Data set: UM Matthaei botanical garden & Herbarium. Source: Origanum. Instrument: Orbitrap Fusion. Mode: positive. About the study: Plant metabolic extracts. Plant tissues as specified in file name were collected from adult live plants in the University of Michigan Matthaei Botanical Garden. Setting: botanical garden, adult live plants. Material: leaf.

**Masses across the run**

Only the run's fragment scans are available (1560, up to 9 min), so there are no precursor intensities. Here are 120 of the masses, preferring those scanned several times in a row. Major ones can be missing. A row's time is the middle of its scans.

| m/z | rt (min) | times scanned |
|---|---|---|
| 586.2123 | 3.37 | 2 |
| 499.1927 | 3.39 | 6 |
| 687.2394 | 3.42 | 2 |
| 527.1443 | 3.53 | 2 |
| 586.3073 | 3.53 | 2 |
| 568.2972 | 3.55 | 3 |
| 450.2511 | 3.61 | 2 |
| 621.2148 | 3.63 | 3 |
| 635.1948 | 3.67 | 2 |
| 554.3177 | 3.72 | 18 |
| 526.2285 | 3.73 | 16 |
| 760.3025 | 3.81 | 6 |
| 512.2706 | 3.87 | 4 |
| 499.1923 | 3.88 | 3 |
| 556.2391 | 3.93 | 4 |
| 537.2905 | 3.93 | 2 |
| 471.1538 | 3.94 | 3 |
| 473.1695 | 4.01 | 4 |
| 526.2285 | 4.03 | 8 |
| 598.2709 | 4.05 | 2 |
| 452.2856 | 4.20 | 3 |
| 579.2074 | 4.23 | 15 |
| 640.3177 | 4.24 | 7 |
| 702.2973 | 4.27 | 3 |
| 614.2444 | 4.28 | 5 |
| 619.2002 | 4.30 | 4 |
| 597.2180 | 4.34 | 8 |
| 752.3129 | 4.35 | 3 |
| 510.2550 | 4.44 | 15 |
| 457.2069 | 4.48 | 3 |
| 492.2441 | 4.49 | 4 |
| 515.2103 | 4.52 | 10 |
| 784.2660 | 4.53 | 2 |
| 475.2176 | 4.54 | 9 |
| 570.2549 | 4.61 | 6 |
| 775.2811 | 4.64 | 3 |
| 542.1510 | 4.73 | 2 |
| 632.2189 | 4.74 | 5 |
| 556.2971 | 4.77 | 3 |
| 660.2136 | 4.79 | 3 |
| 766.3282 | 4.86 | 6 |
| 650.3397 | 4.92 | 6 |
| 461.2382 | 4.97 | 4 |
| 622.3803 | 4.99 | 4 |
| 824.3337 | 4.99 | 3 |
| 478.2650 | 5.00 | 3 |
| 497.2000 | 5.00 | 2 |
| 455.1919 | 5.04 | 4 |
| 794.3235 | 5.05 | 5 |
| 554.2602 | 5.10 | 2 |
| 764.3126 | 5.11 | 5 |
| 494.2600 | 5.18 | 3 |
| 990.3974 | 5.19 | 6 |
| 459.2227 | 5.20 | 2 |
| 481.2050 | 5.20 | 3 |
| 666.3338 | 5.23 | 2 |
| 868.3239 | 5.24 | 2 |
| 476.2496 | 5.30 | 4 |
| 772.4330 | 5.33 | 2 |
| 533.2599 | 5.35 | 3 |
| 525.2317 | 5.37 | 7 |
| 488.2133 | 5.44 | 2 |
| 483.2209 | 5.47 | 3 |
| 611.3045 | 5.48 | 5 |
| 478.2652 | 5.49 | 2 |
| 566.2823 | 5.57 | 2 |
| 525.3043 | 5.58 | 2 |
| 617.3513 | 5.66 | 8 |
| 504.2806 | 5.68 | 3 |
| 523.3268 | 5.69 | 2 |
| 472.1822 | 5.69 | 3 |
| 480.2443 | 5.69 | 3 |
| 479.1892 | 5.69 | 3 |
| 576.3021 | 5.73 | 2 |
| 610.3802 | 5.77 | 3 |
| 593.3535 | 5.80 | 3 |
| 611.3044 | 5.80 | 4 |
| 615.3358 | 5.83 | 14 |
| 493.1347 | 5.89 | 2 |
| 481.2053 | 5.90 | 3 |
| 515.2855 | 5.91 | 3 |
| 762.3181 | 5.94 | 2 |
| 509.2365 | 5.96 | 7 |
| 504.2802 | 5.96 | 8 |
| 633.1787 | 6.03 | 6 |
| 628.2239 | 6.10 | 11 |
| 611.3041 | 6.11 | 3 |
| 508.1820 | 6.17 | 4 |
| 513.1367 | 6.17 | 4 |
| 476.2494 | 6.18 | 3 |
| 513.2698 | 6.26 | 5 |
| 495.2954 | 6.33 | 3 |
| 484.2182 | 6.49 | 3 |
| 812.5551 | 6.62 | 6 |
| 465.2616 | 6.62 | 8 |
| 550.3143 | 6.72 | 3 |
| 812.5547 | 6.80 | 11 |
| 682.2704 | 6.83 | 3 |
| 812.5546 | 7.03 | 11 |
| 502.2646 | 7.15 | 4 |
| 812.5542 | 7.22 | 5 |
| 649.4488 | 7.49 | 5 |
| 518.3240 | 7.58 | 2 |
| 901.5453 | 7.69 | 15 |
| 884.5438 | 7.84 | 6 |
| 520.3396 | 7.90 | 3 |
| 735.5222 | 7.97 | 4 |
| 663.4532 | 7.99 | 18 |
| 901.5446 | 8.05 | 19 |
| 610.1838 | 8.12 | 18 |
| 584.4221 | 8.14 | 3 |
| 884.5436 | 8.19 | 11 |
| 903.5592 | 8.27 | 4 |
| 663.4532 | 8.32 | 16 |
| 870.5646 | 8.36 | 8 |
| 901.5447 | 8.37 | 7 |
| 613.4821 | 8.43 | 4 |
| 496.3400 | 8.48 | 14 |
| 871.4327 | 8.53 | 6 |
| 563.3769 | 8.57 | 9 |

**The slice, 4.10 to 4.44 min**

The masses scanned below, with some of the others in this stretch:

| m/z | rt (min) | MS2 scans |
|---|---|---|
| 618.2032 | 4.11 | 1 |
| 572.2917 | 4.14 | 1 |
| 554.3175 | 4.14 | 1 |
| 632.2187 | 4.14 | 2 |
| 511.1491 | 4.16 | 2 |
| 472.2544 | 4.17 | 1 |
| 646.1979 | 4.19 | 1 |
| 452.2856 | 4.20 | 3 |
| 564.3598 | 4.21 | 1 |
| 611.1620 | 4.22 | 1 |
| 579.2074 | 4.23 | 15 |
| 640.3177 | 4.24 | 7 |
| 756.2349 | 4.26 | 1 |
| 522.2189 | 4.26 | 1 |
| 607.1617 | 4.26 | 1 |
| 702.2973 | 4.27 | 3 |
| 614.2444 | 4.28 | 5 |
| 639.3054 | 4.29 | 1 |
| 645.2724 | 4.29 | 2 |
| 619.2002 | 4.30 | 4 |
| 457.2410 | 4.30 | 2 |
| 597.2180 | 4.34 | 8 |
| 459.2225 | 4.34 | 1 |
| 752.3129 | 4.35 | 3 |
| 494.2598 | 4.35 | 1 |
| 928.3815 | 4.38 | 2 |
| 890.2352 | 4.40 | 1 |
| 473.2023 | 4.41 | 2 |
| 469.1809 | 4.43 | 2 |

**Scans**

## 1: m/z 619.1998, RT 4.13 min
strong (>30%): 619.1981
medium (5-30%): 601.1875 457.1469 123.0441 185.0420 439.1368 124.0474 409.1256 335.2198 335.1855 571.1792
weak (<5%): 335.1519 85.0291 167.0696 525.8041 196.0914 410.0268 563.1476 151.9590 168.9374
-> Ion C28H36NaO14+, likely [M+Na]+ of C28H36O14; structure open. Class: Lignan glycosides.
Ranked candidates for C28H36O14 [M+Na]+: COc1cc(C2(O)OCC3C(c4cc(OC)c(OC5OC(CO)C(O)C(O)C5O)c(OC)c4)OCC32)cc(OC)c1O (0.06); COc1cc(C2OCC(C(=O)c3c(OC)cc(OC4OC(CO)C(O)C(O)C4O)cc3OC)C2CO)cc(OC)c1O (0.06); something else (0.88)

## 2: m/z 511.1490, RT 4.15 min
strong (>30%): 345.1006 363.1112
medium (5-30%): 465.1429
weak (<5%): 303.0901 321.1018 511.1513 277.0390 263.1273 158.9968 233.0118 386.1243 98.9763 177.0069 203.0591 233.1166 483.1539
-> Mass differences fit CH2O2 to 465.1429. Formula candidates: C20H33O11P2+ 0.36; C25H29NaO8P+ 0.29; C21H27N4O9S+ 0.12.

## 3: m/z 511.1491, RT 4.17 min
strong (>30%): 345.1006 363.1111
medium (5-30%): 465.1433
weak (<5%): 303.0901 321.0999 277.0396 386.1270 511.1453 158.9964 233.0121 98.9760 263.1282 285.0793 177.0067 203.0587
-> Mass differences fit CH2O2 to 465.1433. Formula candidates: C29H23N2O7+ 0.30; C21H27N4O9S+ 0.20.

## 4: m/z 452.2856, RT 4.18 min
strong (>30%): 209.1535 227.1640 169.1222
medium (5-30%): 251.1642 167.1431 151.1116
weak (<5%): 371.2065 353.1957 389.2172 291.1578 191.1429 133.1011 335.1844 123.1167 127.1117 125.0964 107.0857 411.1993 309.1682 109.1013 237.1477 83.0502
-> Best ion formula, uncertain: C21H42NO9+.

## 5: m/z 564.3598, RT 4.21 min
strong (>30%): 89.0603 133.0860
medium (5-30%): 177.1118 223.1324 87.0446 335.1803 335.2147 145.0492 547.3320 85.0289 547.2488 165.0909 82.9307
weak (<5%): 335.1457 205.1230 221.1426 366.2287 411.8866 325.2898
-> Tentative: dodecaethylene glycol (C24H50O13, [M+NH4]+), OCCOCCOCCOCCOCCOCCOCCOCCOCCOCCOCCOCCO, or a close isomer. (Organic oxygen compounds / Organooxygen compounds)

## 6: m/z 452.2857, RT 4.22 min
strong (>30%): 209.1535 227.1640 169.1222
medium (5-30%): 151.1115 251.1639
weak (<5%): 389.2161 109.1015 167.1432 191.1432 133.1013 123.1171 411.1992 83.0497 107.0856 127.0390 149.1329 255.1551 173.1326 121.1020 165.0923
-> Best ion formula, uncertain: C21H42NO9+.

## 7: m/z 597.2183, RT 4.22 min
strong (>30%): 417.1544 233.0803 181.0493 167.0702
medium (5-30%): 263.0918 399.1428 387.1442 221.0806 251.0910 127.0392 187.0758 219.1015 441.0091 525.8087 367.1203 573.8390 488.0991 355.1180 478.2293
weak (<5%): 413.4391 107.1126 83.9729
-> Appears at about the same time as scan 1, and the two masses fit one molecule, C28H36O14, as [M+Na]+ there and [M+H]+ here. Mass differences fit C6H12O6 to 417.1544. Fragments: 417.1544 C22H25O8+, 233.0803 C13H13O4+, 181.0493 C9H9O4+. Tentatively COc1cc(C(=O)C2COC(c3cc(OC)c(OC4OC(CO)C(O)C(O)C4O)c(OC)c3)C2CO)cc(OC)c1O or a related isomer (C28H36O14, [M+H]+). Class: Lignan glycosides.

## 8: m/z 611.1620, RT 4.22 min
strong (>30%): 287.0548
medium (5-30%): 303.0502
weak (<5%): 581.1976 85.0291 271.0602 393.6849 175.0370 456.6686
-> Peaks explained: 303.0502 C15H11O7+, 287.0548 C15H11O6+. The ion is C27H31O16+.
Ranked candidates: Cyanidin-3,5-di-O-glucoside, [O-]c1cc(-c2[o+]c3cc(O)cc(OC4OC(CO)C(O)C(O)C4O)c3cc2OC2OC(CO)C(O)C(O)C2O)ccc1O as [M+H]+ (0.15); Cyanidin-3-O-sophoroside, [O-]c1cc(-c2[o+]c3cc(O)cc(O)c3cc2OC2OC(CO)C(O)C(O)C2OC2OC(CO)C(O)C(O)C2O)ccc1O as [M+H]+ (0.11); Luteolin-7,3'-di-O-glucoside, O=c1cc(-c2ccc(O)c(OC3OC(CO)C(O)C(O)C3O)c2)oc2cc(OC3OC(CO)C(O)C(O)C3O)cc(O)c12 as [M+H]+ (0.05); Cyanidin 3,3'-diglucoside, OCC1OC(Oc2cc(-c3[o+]c4cc(O)cc(O)c4cc3OC3OC(CO)C(O)C(O)C3O)ccc2O)C(O)C(O)C1O as [M]+ (0.04); something else (0.65)

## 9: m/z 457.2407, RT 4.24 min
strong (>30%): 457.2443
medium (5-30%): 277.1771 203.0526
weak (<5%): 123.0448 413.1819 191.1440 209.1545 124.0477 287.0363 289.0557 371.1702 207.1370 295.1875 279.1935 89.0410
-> Mass differences fit C6H12O6 to 277.1771. Low-mass fragments fit 123.0448 C7H7O2+.

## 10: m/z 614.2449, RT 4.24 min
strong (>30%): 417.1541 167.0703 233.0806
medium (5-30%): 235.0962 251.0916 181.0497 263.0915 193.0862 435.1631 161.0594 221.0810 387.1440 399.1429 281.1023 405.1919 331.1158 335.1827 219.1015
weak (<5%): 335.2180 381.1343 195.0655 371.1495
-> Appears at about the same time as scan 7, and the two masses fit one molecule, C28H36O14, as [M+H]+ there and [M+NH4]+ here. Tentatively COc1cc(C(=O)C2COC(c3cc(OC)c(OC4OC(CO)C(O)C(O)C4O)c(OC)c3)C2CO)cc(OC)c1O or a related isomer (C28H36O14, [M+NH4]+). Class: Lignan glycosides.

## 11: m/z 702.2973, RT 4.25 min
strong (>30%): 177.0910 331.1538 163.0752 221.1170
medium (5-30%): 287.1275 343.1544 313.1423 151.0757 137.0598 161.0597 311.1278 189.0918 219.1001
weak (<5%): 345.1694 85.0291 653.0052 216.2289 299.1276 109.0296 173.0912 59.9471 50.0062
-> Peaks explained: 331.1538 C19H23O5+, 221.1170 C13H17O3+, 177.0910 C11H13O2+, 163.0752 C10H11O2+. Ion C32H48NO16+, likely [M+NH4]+ of C32H44O16; structure open. Class: 2-arylbenzofuran flavonoids.

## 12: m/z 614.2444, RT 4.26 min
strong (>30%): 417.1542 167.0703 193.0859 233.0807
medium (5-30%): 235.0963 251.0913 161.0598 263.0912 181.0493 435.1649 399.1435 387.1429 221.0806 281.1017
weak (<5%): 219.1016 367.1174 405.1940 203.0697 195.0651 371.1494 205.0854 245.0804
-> Appears at about the same time as scan 7, and the two masses fit one molecule, C28H36O14, as [M+H]+ there and [M+NH4]+ here. Peaks explained: 417.1542 C22H25O8+, 233.0807 C13H13O4+, 193.0859 C11H13O3+, 167.0703 C9H11O3+. Tentatively COc1cc(C(=O)C2COC(c3cc(OC)c(OC4OC(CO)C(O)C(O)C4O)c(OC)c3)C2CO)cc(OC)c1O or a related isomer (C28H36O14, [M+NH4]+). Class: Lignan glycosides.

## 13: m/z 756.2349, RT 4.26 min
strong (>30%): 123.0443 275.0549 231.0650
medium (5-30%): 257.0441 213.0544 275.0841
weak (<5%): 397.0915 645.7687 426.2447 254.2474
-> Assigned product ions: 275.0549 C14H11O6+, 257.0441 C14H9O5+, 231.0650 C13H11O4+, 213.0544 C13H9O3+, 123.0443 C7H7O2+. Ion C33H42NO19+, likely [M+NH4]+ of C33H38O19; structure open. Class: Organooxygen compounds.

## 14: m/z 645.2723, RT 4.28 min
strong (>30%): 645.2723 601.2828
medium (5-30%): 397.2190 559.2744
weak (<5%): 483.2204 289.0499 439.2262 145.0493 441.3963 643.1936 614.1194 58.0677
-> Ion C28H46NaO15+, likely [M+Na]+ of C28H46O15; structure open. Class: Prenol lipids. Another ion of the same compound would help confirm this.

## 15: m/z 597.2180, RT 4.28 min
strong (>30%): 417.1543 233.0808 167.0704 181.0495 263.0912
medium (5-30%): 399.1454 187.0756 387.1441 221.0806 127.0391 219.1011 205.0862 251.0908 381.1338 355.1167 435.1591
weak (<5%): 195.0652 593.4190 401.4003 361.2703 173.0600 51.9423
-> Comes out with scan 1, and together they fit one molecule, C28H36O14, as [M+Na]+ there and [M+H]+ here. Mass differences fit C6H12O6 to 417.1543. Tentatively COc1cc(C(=O)C2COC(c3cc(OC)c(OC4OC(CO)C(O)C(O)C4O)c(OC)c3)C2CO)cc(OC)c1O or a related isomer (C28H36O14, [M+H]+). Class: Lignan glycosides.

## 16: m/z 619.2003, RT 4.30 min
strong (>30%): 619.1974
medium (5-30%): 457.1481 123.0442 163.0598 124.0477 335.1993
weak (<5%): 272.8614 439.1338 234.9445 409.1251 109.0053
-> Elutes with scan 7, and together they fit one molecule, C28H36O14, as [M+H]+ there and [M+Na]+ here. That would make the ion C28H36NaO14+.

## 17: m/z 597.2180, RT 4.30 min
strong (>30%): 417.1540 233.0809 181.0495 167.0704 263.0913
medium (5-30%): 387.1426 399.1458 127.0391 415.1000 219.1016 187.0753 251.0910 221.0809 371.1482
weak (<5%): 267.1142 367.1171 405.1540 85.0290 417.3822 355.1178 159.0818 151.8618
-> Comes out with scan 1, and together they fit one molecule, C28H36O14, as [M+Na]+ there and [M+H]+ here. Mass differences fit C6H12O6 to 417.1540. Peaks explained: 417.1540 C22H25O8+, 233.0809 C13H13O4+, 181.0495 C9H9O4+, 167.0704 C9H11O3+. Tentatively COc1cc(C(=O)C2COC(c3cc(OC)c(OC4OC(CO)C(O)C(O)C4O)c(OC)c3)C2CO)cc(OC)c1O or a related isomer (C28H36O14, [M+H]+). Class: Lignan glycosides.

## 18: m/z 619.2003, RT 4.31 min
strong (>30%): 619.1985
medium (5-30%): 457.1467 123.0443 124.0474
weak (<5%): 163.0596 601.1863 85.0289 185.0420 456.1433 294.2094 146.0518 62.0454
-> Comes out with scan 7, and the two masses fit one molecule, C28H36O14, as [M+H]+ there and [M+Na]+ here. The ion is then C28H36NaO14+.

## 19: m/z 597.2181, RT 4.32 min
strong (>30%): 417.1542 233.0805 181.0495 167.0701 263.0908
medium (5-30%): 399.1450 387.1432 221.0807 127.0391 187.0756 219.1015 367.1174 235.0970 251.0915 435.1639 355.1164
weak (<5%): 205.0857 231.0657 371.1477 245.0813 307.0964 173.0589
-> Appears at about the same time as scan 1, and the two masses fit one molecule, C28H36O14, as [M+Na]+ there and [M+H]+ here. Mass differences fit C6H12O6 to 417.1542. Tentatively COc1cc(C(=O)C2COC(c3cc(OC)c(OC4OC(CO)C(O)C(O)C4O)c(OC)c3)C2CO)cc(OC)c1O or a related isomer (C28H36O14, [M+H]+). Class: Lignan glycosides.

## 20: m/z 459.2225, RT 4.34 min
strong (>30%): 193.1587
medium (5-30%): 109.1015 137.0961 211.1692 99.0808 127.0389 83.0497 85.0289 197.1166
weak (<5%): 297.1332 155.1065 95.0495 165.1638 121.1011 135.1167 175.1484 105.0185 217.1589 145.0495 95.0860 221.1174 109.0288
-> Fragments: 193.1587 C13H21O+, 109.1015 C8H13+. Ion C22H35O10+, likely [M+H]+ of C22H34O10; structure open.
Ranked candidates for C22H34O10 [M+H]+: CC1=CC(=O)CC(C)(C)C1CCC(C)OC1OC(COC(=O)CC(=O)O)C(O)C(O)C1O (0.30); something else (0.70)

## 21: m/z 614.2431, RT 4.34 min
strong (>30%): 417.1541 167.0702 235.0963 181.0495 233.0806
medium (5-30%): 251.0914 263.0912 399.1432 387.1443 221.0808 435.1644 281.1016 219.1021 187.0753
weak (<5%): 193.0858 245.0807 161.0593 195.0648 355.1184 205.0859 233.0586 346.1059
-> Comes out with scan 7, and the two masses fit one molecule, C28H36O14, as [M+H]+ there and [M+NH4]+ here. Assigned product ions: 417.1541 C22H25O8+, 235.0963 C13H15O4+, 167.0702 C9H11O3+. Tentatively COc1cc(C(=O)C2COC(c3cc(OC)c(OC4OC(CO)C(O)C(O)C4O)c(OC)c3)C2CO)cc(OC)c1O or a related isomer (C28H36O14, [M+NH4]+). Class: Lignan glycosides.

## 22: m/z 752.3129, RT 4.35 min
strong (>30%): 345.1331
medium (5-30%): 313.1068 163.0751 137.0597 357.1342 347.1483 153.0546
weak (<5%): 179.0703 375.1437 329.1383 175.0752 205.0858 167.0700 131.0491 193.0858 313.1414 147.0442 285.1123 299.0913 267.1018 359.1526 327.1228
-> Ion C36H50NO16+, likely [M+NH4]+ of C36H46O16; structure open.

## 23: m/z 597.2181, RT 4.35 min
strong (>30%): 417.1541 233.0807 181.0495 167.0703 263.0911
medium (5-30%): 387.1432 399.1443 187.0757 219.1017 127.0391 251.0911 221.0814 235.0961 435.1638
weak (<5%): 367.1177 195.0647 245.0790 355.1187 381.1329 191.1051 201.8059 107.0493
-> This mass peaks at the same time as that of scan 1, and the two masses fit one molecule, C28H36O14, as [M+Na]+ there and [M+H]+ here. Mass differences fit C6H12O6 to 417.1541. Assigned product ions: 417.1541 C22H25O8+, 233.0807 C13H13O4+, 181.0495 C9H9O4+, 167.0703 C9H11O3+. Tentatively COc1cc(C(=O)C2COC(c3cc(OC)c(OC4OC(CO)C(O)C(O)C4O)c(OC)c3)C2CO)cc(OC)c1O or a related isomer (C28H36O14, [M+H]+). Class: Lignan glycosides.

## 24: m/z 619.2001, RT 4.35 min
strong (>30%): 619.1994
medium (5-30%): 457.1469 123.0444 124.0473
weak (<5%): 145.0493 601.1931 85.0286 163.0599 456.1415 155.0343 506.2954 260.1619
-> Comes out with scan 7, and together they fit one molecule, C28H36O14, as [M+H]+ there and [M+Na]+ here. That would make the ion C28H36NaO14+.

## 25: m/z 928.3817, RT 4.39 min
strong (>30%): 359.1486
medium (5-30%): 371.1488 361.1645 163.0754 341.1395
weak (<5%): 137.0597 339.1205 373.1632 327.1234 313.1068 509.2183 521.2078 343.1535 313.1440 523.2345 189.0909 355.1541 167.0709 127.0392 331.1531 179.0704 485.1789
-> Ion C43H62NO21+, likely [M+NH4]+ of C43H58O21; structure open. Class: 2-arylbenzofuran flavonoids.

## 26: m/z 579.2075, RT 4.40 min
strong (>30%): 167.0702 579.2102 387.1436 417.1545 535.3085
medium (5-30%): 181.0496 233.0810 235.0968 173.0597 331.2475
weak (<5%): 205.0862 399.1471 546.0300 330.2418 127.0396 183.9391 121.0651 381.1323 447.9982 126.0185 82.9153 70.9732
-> The ion is C28H35O13+. Class: Lignan glycosides.
Ranked candidates for C28H36O14 [M+H-H2O]+: COc1cc(C2OCC3(OC4OC(CO)C(O)C(O)C4O)C(c4cc(OC)c(O)c(OC)c4)OCC23)cc(OC)c1O (0.15); something else (0.85)

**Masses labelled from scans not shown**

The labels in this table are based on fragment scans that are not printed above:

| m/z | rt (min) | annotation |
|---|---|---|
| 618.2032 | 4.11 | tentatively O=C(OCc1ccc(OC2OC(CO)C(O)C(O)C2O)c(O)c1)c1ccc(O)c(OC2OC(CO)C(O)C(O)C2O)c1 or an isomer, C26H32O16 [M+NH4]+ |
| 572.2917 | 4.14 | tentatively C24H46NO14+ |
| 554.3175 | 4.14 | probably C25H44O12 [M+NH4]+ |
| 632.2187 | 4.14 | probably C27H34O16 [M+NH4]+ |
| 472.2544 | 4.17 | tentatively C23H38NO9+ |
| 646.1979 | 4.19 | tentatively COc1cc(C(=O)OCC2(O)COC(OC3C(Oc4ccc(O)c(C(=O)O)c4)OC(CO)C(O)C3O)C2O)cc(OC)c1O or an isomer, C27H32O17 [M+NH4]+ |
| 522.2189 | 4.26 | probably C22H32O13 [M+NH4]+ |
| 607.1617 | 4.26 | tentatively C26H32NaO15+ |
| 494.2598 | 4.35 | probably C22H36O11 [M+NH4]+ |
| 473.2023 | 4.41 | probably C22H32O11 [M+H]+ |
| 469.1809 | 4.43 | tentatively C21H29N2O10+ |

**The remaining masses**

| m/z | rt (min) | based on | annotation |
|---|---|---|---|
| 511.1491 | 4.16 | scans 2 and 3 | no label |
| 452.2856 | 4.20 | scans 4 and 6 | tentatively C21H42NO9+ |
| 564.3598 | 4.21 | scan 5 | tentatively dodecaethylene glycol or an isomer, C24H50O13 [M+NH4]+, usually a lab contaminant |
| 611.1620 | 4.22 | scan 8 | C27H31O16+ |
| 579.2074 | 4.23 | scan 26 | C28H35O13+ |
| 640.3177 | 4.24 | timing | probably [M+NH4]+ of the molecule that gives 645.2724 (C28H46O15) |
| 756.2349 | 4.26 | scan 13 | probably C33H38O19 [M+NH4]+ |
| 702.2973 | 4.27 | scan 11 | probably C32H44O16 [M+NH4]+ |
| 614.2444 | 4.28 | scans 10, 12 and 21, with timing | probably [M+NH4]+ of the molecule that gives 597.2180 (C28H36O14) |
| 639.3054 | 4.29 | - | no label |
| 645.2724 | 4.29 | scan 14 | probably C28H46O15 [M+Na]+ |
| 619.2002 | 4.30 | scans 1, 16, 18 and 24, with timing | probably [M+Na]+ of the molecule that gives 597.2180 (C28H36O14) |
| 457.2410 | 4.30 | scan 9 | no label |
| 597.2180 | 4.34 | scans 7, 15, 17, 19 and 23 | tentatively COc1cc(C(=O)C2COC(c3cc(OC)c(OC4OC(CO)C(O)C(O)C4O)c(OC)c3)C2CO)cc(OC)c1O or an isomer, C28H36O14 [M+H]+ |
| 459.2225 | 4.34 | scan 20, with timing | probably [M+H-H2O]+ of the molecule that gives 494.2598 (C22H36O11) |
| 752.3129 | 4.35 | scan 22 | probably C36H46O16 [M+NH4]+ |
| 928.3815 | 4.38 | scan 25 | probably C43H58O21 [M+NH4]+ |
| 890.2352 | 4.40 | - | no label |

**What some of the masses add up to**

- At 4.29 min, 2 masses probably come from one molecule, C28H46O15: 645.2724 [M+Na]+ and 640.3177 [M+NH4]+.
- At 4.34 min, 3 masses probably come from one molecule, tentatively COc1cc(C(=O)C2COC(c3cc(OC)c(OC4OC(CO)C(O)C(O)C4O)c(OC)c3)C2CO)cc(OC)c1O or an isomer (C28H36O14): 597.2180 [M+H]+, 619.2002 [M+Na]+ and 614.2444 [M+NH4]+.
- At 4.35 min, 2 masses probably come from one molecule, C22H36O11: 494.2598 [M+NH4]+ and 459.2225 [M+H-H2O]+.